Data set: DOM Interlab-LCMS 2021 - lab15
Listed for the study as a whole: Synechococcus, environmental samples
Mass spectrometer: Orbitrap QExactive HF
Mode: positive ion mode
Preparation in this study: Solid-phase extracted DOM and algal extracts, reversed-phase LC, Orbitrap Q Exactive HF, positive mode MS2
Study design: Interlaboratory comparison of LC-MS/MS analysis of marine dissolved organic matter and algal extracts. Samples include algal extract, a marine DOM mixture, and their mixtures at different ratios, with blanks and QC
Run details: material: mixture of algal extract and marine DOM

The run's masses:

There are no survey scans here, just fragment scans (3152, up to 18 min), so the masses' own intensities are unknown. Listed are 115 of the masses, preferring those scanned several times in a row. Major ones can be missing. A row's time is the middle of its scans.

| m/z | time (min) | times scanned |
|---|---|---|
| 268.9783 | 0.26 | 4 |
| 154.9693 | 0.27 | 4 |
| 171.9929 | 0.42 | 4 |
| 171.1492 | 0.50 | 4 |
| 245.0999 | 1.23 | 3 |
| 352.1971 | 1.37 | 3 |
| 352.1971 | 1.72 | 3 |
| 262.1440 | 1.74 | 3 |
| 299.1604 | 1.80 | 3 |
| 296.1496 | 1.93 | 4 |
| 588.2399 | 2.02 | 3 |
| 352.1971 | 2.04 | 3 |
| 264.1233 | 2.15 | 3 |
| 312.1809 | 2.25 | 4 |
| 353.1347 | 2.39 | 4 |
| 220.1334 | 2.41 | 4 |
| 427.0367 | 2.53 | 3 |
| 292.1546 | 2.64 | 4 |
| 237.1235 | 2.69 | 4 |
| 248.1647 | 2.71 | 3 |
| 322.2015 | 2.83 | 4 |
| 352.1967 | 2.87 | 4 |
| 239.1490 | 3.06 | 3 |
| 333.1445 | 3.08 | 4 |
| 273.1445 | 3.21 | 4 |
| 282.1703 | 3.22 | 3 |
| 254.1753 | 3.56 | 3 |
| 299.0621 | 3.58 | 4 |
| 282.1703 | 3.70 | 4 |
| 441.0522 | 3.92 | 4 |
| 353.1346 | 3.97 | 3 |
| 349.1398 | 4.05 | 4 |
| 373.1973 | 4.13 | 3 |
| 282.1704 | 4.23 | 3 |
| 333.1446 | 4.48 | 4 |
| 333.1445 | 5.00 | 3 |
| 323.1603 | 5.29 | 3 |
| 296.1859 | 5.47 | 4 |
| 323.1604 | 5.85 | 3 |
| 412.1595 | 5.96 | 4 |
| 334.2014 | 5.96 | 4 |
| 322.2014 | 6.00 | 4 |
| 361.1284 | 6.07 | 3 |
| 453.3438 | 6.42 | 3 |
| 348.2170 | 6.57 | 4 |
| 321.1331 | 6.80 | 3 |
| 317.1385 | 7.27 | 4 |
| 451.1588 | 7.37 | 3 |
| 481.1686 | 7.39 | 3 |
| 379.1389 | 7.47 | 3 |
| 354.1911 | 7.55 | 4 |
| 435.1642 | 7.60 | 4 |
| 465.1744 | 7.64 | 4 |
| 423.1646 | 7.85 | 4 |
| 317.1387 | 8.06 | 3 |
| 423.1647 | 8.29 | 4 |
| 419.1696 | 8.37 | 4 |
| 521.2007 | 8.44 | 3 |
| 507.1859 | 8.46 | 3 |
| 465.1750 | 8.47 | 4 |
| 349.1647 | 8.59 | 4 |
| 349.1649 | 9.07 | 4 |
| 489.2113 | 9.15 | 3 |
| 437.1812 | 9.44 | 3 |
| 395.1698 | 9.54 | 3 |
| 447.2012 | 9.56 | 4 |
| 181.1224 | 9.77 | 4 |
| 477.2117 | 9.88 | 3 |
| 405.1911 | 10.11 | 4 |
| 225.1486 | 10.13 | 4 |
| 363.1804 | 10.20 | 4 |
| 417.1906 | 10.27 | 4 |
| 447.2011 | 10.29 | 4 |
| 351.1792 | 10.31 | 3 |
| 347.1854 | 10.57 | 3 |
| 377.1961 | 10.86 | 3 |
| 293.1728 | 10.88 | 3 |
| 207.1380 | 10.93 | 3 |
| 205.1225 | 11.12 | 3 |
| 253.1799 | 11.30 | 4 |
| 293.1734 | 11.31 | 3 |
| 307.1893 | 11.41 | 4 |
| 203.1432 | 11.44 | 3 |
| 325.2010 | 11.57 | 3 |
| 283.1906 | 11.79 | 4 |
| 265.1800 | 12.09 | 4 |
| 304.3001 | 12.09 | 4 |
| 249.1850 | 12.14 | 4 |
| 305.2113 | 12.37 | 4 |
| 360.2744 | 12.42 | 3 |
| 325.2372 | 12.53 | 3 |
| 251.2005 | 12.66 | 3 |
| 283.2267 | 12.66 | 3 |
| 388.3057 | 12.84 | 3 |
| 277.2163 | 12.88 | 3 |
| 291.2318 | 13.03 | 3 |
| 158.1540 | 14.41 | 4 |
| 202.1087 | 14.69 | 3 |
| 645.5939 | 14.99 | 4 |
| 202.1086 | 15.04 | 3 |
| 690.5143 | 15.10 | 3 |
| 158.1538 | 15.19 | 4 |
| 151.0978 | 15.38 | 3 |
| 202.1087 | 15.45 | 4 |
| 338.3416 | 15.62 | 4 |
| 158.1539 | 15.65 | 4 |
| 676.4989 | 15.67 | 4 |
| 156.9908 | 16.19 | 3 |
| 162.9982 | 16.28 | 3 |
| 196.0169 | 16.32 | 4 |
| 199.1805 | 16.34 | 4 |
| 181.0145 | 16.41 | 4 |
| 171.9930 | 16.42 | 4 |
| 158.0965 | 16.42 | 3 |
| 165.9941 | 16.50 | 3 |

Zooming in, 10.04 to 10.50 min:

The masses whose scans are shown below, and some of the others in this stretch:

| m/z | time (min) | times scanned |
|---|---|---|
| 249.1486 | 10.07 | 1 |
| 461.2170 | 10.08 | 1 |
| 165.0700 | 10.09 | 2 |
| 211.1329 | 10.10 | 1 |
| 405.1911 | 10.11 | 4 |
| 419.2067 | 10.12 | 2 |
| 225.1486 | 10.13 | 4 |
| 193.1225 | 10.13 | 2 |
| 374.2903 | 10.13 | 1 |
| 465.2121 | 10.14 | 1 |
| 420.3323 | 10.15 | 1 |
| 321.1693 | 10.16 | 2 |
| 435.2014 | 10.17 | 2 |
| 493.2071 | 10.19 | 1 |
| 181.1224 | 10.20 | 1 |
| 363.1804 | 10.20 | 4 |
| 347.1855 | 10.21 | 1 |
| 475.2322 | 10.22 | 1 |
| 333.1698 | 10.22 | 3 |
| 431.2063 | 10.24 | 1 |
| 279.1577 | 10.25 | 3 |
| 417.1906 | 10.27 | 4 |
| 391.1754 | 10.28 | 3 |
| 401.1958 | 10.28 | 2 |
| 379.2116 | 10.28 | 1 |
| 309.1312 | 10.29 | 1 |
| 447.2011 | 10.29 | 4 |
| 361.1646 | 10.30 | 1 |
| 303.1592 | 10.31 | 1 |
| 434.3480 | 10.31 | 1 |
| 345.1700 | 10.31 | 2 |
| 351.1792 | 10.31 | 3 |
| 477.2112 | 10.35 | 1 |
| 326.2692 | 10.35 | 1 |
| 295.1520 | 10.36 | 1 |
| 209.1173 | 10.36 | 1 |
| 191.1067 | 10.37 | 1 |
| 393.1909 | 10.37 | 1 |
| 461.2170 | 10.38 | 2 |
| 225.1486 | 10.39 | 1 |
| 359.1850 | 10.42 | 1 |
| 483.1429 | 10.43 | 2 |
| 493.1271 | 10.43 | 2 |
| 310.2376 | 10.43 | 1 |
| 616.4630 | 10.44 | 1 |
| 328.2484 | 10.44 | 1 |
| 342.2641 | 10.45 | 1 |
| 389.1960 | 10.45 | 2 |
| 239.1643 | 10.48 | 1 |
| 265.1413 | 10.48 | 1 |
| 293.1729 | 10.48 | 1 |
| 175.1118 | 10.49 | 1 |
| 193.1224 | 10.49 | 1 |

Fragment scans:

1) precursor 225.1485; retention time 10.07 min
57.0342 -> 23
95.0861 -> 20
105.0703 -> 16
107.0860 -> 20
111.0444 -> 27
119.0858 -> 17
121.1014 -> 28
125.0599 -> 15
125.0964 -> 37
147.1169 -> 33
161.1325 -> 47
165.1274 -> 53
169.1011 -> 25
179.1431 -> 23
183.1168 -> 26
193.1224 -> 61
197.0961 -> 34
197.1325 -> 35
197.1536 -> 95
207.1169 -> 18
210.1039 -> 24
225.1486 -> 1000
Composition C13H21O3+; not identified further. Confidence 1.00.
Annotated peaks:
- 57.0342 C3H5O+
- 95.0861 C7H11+
- 105.0703 C8H9+
- 107.0860 C8H11+
- 111.0444 C6H7O2+
- 119.0858 C9H11+
- 121.1014 C9H13+
- 125.0599 C7H9O2+
- 125.0964 C8H13O+
- 147.1169 C11H15+ (loss of C2H6O3)
- 161.1325 C12H17+ (loss of CH2O2 + H2O)
- 165.1274 C11H17O+ (loss of C2H4O2)
- 179.1431 C12H19O+ (loss of CH2O2)
- 193.1224 C12H17O2+ (loss of CH4O)
- 197.1536 C12H21O2+ (loss of CO)
- 225.1486 C13H21O3+ (precursor)

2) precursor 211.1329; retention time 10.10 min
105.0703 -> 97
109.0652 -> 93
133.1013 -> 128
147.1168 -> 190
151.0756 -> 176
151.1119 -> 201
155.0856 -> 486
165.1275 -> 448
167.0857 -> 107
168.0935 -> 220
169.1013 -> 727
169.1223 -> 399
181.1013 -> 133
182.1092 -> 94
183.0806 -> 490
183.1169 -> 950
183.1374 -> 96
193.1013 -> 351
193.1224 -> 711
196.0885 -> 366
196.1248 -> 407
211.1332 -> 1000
Ion C12H19O3+, likely [M+H]+ of C12H18O3; structure open.

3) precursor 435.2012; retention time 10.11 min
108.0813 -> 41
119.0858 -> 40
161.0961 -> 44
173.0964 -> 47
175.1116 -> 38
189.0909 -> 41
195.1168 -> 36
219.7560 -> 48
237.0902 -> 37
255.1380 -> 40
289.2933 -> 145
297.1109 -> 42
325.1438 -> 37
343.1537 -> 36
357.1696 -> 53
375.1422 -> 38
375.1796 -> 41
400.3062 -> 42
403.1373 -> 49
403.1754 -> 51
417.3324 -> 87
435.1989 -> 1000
Losses from the precursor: CH4O to 403.1754, C6H12O6 to 255.1380. Small ions: 161.0961 C11H13O+, 119.0858 C9H11+, 108.0813 C7H10N+.

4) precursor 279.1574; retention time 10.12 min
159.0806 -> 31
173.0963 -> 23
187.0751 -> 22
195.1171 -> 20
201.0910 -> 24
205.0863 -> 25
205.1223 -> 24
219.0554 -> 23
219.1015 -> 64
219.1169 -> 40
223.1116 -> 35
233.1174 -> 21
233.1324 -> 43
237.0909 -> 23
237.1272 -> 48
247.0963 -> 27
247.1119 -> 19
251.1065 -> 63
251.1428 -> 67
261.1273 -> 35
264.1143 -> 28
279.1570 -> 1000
Unknown.

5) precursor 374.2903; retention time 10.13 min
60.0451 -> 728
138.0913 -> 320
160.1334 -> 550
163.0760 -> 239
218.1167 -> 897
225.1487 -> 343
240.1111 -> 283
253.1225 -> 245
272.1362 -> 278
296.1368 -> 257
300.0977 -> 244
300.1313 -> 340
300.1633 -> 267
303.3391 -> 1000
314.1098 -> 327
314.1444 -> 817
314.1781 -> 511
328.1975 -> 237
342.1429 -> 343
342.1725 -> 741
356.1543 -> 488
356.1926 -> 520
Tentative composition C20H40NO5+. A better scan would help confirm this.

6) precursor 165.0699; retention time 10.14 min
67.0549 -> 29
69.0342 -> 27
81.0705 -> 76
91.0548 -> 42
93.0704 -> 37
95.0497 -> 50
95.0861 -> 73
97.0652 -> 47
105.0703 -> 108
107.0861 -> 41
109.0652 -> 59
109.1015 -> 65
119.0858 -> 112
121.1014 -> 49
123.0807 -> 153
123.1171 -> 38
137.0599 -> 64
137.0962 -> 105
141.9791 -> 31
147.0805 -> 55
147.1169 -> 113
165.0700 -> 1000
Small ions: 91.0548 C7H7+. Often a marker: 91.0548 (benzyl or tropylium); isomers are possible.

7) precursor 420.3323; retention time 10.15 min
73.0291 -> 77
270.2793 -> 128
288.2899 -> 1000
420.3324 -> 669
Tentative composition C22H46NO6+. Confidence 0.81.
Annotated peaks:
- 73.0291 C3H5O2+
- 270.2793 C17H36NO+
- 288.2899 C17H38NO2+
- 420.3324 C22H46NO6+ (precursor)

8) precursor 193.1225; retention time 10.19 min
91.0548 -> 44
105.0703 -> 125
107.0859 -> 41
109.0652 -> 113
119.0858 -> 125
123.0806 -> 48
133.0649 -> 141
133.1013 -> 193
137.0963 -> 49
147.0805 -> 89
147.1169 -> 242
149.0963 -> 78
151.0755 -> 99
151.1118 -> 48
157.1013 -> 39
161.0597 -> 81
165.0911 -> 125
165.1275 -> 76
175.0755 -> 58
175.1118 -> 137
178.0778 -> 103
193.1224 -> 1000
Comes out with scan 2, and together they fit one molecule, C12H18O3, as [M+H]+ there and [M+H-H2O]+ here. So this ion is probably C12H17O2+.
Structure candidates for C12H18O3 [M+H-H2O]+, most likely first:
- Jasmonic acid, CCC=CCC1C(=O)CCC1CC(=O)O 45%
- other 55%
Annotated peaks:
- 91.0548 C7H7+
- 105.0703 C8H9+ (loss of C4H8O2)
- 107.0859 C8H11+ (loss of C4H6O2)
- 109.0652 C7H9O+ (loss of C5H8O)
- 119.0858 C9H11+ (loss of C3H6O2)
- 123.0806 C8H11O+ (loss of C4H6O)
- 133.0649 C9H9O+ (loss of C3H8O)
- 133.1013 C10H13+ (loss of C2H4O2)
- 137.0963 C9H13O+ (loss of C3H4O)
- 147.0805 C10H11O+ (loss of C2H6O)
- 147.1169 C11H15+ (loss of CH2O2)
- 149.0963 C10H13O+ (loss of C2H4O)
- 151.0755 C9H11O2+ (loss of C3H6)
- 151.1118 C10H15O+ (loss of C2H2O)
- 157.1013 C12H13+ (loss of 2 H2O)
- 165.0911 C10H13O2+ (loss of C2H4)
- 165.1275 C11H17O+ (loss of CO)
- 175.1118 C12H15O+ (loss of H2O)
- 193.1224 C12H17O2+ (precursor)

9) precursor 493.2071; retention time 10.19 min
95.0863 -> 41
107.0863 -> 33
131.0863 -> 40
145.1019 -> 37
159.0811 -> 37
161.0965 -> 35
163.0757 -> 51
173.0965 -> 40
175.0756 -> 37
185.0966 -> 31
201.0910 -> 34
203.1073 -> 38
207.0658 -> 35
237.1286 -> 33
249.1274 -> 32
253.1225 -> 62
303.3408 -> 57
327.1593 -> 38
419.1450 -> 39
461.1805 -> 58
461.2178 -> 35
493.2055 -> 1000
Tentative composition C25H33O10+. Confidence 0.62.
Annotated peaks:
- 95.0863 C7H11+
- 107.0863 C8H11+
- 131.0863 C10H11+
- 145.1019 C11H13+
- 159.0811 C11H11O+
- 161.0965 C11H13O+
- 163.0757 C10H11O2+
- 173.0965 C12H13O+
- 175.0756 C11H11O2+
- 185.0966 C13H13O+
- 201.0910 C13H13O2+
- 203.1073 C13H15O2+
- 207.0658 C11H11O4+
- 237.1286 C17H17O+
- 249.1274 C18H17O+
- 253.1225 C17H17O2+
- 327.1593 C20H23O4+
- 461.1805 C24H29O9+ (loss of CH4O)
- 493.2055 C25H33O10+ (precursor)

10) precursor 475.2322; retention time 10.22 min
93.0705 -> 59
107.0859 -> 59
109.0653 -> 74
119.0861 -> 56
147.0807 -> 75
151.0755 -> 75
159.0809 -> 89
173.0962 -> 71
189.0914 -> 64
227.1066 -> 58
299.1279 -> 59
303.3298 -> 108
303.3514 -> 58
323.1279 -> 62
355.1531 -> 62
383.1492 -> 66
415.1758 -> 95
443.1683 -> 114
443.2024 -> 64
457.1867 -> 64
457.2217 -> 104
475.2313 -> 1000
Tentative composition C26H35O8+. Confidence 0.64.
Annotated peaks:
- 93.0705 C7H9+
- 107.0859 C8H11+
- 109.0653 C7H9O+
- 119.0861 C9H11+
- 147.0807 C10H11O+
- 151.0755 C9H11O2+
- 159.0809 C11H11O+
- 173.0962 C12H13O+
- 189.0914 C12H13O2+
- 227.1066 C15H15O2+
- 299.1279 C18H19O4+
- 415.1758 C23H27O7+ (loss of C3H8O)
- 475.2313 C26H35O8+ (precursor)

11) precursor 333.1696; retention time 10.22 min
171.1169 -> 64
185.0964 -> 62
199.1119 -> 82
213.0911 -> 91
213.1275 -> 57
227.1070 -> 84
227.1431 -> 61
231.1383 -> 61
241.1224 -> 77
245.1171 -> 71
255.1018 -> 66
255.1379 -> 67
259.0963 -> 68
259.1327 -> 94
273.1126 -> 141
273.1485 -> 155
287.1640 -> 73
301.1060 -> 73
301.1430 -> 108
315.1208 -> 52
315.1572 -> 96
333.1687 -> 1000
Composition C19H25O5+; not identified further. Confidence 1.00.
Annotated peaks:
- 171.1169 C13H15+
- 185.0964 C13H13O+
- 199.1119 C14H15O+
- 213.0911 C14H13O2+
- 213.1275 C15H17O+
- 227.1070 C15H15O2+
- 227.1431 C16H19O+
- 231.1383 C15H19O2+
- 241.1224 C16H17O2+ (loss of C3H8O3)
- 245.1171 C15H17O3+ (loss of C4H8O2)
- 255.1018 C16H15O3+
- 255.1379 C17H19O2+ (loss of C2H6O3)
- 259.0963 C15H15O4+ (loss of C4H10O)
- 259.1327 C16H19O3+ (loss of C3H6O2)
- 273.1126 C16H17O4+ (loss of C3H8O)
- 273.1485 C17H21O3+ (loss of C2H4O2)
- 287.1640 C18H23O3+ (loss of CH2O2)
- 333.1687 C19H25O5+ (precursor)

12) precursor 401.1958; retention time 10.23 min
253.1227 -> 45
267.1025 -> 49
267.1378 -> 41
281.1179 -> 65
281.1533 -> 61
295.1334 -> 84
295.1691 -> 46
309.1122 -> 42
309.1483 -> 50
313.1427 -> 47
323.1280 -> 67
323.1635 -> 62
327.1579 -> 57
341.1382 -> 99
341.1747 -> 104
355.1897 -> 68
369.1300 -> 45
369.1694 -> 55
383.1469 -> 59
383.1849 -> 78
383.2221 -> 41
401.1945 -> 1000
Composition C23H29O6+; not identified further. Confidence 1.00.
Annotated peaks:
- 253.1227 C17H17O2+
- 267.1025 C17H15O3+
- 267.1378 C18H19O2+
- 281.1179 C18H17O3+
- 281.1533 C19H21O2+
- 295.1334 C19H19O3+
- 295.1691 C20H23O2+
- 309.1483 C20H21O3+ (loss of C3H8O3)
- 323.1280 C20H19O4+
- 341.1382 C20H21O5+ (loss of C3H8O)
- 341.1747 C21H25O4+ (loss of C2H4O2)
- 369.1694 C22H25O5+ (loss of CH4O)
- 401.1945 C23H29O6+ (precursor)

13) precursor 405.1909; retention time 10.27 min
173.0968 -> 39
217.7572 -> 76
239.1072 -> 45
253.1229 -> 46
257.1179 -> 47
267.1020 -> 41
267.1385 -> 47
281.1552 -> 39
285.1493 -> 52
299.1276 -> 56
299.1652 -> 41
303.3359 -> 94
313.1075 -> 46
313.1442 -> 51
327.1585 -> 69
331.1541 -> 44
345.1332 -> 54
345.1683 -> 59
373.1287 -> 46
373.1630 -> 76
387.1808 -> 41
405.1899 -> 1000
Tentative composition C22H29O7+. Confidence 0.86.
Annotated peaks:
- 173.0968 C12H13O+
- 239.1072 C16H15O2+
- 253.1229 C17H17O2+
- 257.1179 C16H17O3+
- 267.1385 C18H19O2+
- 281.1552 C19H21O2+
- 285.1493 C18H21O3+
- 299.1276 C18H19O4+
- 299.1652 C19H23O3+
- 313.1442 C19H21O4+ (loss of C3H8O3)
- 331.1541 C19H23O5+ (loss of C3H6O2)
- 345.1332 C19H21O6+ (loss of C3H8O)
- 387.1808 C22H27O6+ (loss of H2O)
- 405.1899 C22H29O7+ (precursor)

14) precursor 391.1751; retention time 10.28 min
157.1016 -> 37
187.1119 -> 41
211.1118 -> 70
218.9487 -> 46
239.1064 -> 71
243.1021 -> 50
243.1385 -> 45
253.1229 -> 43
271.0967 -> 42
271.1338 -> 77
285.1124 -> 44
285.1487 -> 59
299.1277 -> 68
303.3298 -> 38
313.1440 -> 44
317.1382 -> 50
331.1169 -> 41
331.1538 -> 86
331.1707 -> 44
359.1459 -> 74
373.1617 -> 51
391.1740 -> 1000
Ion C21H27O7+, likely [M+H]+ of C21H26O7; structure open. Confidence 0.82.
Annotated peaks:
- 157.1016 C12H13+
- 187.1119 C13H15O+
- 211.1118 C15H15O+
- 239.1064 C16H15O2+
- 243.1021 C15H15O3+
- 243.1385 C16H19O2+
- 253.1229 C17H17O2+
- 271.0967 C16H15O4+
- 271.1338 C17H19O3+
- 285.1124 C17H17O4+
- 285.1487 C18H21O3+
- 299.1277 C18H19O4+ (loss of C3H8O3)
- 313.1440 C19H21O4+ (loss of C2H6O3)
- 317.1382 C18H21O5+ (loss of C3H6O2)
- 331.1538 C19H23O5+ (loss of C2H4O2)
- 391.1740 C21H27O7+ (precursor)

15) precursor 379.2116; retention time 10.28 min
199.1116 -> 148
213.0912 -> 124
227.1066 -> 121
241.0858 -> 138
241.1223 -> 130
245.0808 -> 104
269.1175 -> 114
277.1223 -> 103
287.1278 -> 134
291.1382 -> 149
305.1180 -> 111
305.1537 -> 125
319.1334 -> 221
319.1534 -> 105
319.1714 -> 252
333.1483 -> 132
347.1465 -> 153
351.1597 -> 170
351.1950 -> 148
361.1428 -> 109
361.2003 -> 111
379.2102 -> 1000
Ion C21H31O6+, likely [M+H]+ of C21H30O6; structure open.

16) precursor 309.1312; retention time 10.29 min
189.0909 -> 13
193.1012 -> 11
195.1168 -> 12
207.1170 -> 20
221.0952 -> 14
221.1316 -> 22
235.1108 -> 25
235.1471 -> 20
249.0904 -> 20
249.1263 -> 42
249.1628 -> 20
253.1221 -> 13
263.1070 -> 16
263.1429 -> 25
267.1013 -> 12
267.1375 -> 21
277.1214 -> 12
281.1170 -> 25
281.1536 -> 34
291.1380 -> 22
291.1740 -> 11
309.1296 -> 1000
Reads as calcium adduct ion (CaC14H25N2OS+). Confidence 0.60.

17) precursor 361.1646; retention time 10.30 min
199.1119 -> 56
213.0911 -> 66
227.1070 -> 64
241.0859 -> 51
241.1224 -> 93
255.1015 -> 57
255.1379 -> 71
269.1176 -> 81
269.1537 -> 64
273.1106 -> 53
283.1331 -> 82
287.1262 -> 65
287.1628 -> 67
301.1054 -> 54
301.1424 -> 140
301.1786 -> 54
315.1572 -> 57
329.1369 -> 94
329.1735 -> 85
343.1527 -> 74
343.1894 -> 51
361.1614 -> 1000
Losses from the precursor: C6H10O5 to 199.1119.

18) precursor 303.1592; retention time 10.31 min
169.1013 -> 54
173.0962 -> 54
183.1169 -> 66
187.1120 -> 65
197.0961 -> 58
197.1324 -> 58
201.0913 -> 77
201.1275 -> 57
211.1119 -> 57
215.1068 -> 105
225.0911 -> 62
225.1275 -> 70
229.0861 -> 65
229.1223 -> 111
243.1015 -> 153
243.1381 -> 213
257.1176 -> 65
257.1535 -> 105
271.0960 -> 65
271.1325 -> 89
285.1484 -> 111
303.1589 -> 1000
Composition C18H23O4+; not identified further. Confidence 0.99.
Annotated peaks:
- 169.1013 C13H13+
- 173.0962 C12H13O+
- 183.1169 C14H15+
- 187.1120 C13H15O+
- 197.0961 C14H13O+
- 197.1324 C15H17+
- 201.0913 C13H13O2+
- 201.1275 C14H17O+
- 211.1119 C15H15O+ (loss of C3H8O3)
- 215.1068 C14H15O2+ (loss of C4H8O2)
- 225.0911 C15H13O2+
- 225.1275 C16H17O+ (loss of C2H6O3)
- 229.0861 C14H13O3+ (loss of C4H10O)
- 229.1223 C15H17O2+ (loss of C3H6O2)
- 243.1015 C15H15O3+ (loss of C3H8O)
- 243.1381 C16H19O2+ (loss of C2H4O2)
- 257.1176 C16H17O3+ (loss of C2H6O)
- 257.1535 C17H21O2+ (loss of CH2O2)
- 271.1325 C17H19O3+ (loss of CH4O)
- 285.1484 C18H21O3+ (loss of H2O)
- 303.1589 C18H23O4+ (precursor)

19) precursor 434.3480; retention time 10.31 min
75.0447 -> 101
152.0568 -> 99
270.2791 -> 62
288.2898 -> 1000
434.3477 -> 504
Composition C23H48NO6+; not identified further. Confidence 0.96.
Annotated peaks:
- 75.0447 C3H7O2+
- 270.2791 C17H36NO+
- 288.2898 C17H38NO2+
- 434.3477 C23H48NO6+ (precursor)

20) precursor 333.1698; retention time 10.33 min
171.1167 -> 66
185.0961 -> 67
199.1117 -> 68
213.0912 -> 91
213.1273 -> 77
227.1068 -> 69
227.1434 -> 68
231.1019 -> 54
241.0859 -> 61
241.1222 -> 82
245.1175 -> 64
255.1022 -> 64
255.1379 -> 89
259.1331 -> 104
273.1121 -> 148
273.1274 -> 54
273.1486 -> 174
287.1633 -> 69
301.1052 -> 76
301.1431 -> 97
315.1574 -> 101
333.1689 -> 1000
Composition C19H25O5+; not identified further. Confidence 1.00.
Annotated peaks:
- 171.1167 C13H15+
- 185.0961 C13H13O+
- 199.1117 C14H15O+
- 213.0912 C14H13O2+
- 213.1273 C15H17O+
- 227.1068 C15H15O2+
- 227.1434 C16H19O+
- 231.1019 C14H15O3+
- 241.1222 C16H17O2+ (loss of C3H8O3)
- 245.1175 C15H17O3+ (loss of C4H8O2)
- 255.1022 C16H15O3+
- 255.1379 C17H19O2+ (loss of C2H6O3)
- 259.1331 C16H19O3+ (loss of C3H6O2)
- 273.1121 C16H17O4+ (loss of C3H8O)
- 273.1486 C17H21O3+ (loss of C2H4O2)
- 333.1689 C19H25O5+ (precursor)

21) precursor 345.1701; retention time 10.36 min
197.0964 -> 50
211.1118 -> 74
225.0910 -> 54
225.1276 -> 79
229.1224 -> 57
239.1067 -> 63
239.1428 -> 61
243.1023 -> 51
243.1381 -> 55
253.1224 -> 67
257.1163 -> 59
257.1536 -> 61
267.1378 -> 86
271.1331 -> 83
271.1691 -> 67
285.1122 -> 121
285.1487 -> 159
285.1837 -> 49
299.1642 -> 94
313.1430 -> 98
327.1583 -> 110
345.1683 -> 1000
Losses from the precursor: CH2O2 to 299.1642, C2H4O2 to 285.1487.

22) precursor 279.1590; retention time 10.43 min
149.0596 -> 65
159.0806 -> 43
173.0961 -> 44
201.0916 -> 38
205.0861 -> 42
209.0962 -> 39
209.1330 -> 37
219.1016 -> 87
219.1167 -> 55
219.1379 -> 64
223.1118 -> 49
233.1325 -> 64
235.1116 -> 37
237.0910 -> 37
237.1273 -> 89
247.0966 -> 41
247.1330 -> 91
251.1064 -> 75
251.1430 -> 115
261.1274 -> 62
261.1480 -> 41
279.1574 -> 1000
Losses from the precursor: H2O to 261.1480, CH4O to 247.1330, C2H4O2 to 219.1379. Small ions: 173.0961 C12H13O+.

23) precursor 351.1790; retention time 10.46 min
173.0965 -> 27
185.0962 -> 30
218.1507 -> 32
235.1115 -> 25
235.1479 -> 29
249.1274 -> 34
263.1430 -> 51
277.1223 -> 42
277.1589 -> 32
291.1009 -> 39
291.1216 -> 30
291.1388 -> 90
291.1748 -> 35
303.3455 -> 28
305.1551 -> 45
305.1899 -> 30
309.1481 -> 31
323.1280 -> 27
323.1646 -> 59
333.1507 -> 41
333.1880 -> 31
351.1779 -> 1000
No confident match or formula.

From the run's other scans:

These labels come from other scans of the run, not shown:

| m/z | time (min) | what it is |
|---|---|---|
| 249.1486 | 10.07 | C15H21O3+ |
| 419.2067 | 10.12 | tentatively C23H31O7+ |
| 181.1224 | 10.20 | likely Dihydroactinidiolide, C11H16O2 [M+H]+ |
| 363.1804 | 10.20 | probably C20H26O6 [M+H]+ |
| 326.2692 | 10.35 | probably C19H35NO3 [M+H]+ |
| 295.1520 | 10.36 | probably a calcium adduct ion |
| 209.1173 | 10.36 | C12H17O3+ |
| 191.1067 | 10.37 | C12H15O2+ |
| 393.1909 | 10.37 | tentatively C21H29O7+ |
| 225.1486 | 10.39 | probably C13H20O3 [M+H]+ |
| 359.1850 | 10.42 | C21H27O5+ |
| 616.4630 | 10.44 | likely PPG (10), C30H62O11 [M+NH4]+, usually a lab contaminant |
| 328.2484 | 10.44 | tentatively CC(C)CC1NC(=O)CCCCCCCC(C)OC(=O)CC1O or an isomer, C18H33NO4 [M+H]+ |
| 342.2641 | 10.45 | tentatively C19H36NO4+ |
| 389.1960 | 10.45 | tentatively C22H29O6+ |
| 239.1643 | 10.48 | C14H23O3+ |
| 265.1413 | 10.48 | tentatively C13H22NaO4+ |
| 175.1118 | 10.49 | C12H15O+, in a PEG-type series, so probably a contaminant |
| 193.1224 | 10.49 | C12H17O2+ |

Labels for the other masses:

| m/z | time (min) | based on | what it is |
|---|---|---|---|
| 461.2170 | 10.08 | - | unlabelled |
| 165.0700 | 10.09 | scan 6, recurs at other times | unlabelled (perhaps background, or a peak's tail) |
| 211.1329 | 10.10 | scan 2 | probably C12H18O3 [M+H]+ |
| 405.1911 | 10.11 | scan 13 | tentatively C22H29O7+ |
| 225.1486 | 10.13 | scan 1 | C13H21O3+ |
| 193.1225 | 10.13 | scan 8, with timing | probably [M+H-H2O]+ of the molecule that gives 211.1329 (C12H18O3) |
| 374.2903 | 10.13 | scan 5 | tentatively C20H40NO5+ |
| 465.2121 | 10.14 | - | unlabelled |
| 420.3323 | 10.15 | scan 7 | tentatively C22H46NO6+ |
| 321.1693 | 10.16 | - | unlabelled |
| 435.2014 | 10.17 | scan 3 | unlabelled |
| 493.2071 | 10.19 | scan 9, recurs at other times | tentatively C25H33O10+ (perhaps background, or a peak's tail) |
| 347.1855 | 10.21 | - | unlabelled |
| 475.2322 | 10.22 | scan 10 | tentatively C26H35O8+ |
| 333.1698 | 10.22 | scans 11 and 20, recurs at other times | C19H25O5+ (perhaps background, or a peak's tail) |
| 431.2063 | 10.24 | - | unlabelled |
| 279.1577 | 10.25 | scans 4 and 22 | unlabelled |
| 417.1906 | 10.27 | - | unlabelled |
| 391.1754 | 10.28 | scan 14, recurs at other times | probably C21H26O7 [M+H]+ (perhaps background, or a peak's tail) |
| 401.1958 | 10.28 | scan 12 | C23H29O6+ |
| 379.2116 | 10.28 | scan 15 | probably C21H30O6 [M+H]+ |
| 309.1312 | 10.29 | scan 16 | probably a calcium adduct ion |
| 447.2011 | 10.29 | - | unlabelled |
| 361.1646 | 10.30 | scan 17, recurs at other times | unlabelled (perhaps background, or a peak's tail) |
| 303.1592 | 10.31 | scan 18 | C18H23O4+ |
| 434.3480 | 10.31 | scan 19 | C23H48NO6+ |
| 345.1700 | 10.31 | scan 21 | unlabelled |
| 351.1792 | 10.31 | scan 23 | unlabelled |
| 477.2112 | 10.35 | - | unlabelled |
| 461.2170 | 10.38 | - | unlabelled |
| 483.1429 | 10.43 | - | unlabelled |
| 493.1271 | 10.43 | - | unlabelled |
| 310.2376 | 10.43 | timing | probably [M+H-H2O]+ of the molecule that gives 328.2484 (tentatively CC(C)CC1NC(=O)CCCCCCCC(C)OC(=O)CC1O or an isomer) |
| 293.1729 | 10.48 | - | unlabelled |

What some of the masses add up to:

- At 10.10 min, 2 masses probably come from one molecule, C12H18O3: 211.1329 [M+H]+ and 193.1225 [M+H-H2O]+.
- At 10.44 min, 2 masses probably come from one molecule, tentatively CC(C)CC1NC(=O)CCCCCCCC(C)OC(=O)CC1O or an isomer (C18H33NO4): 328.2484 [M+H]+ and 310.2376 [M+H-H2O]+.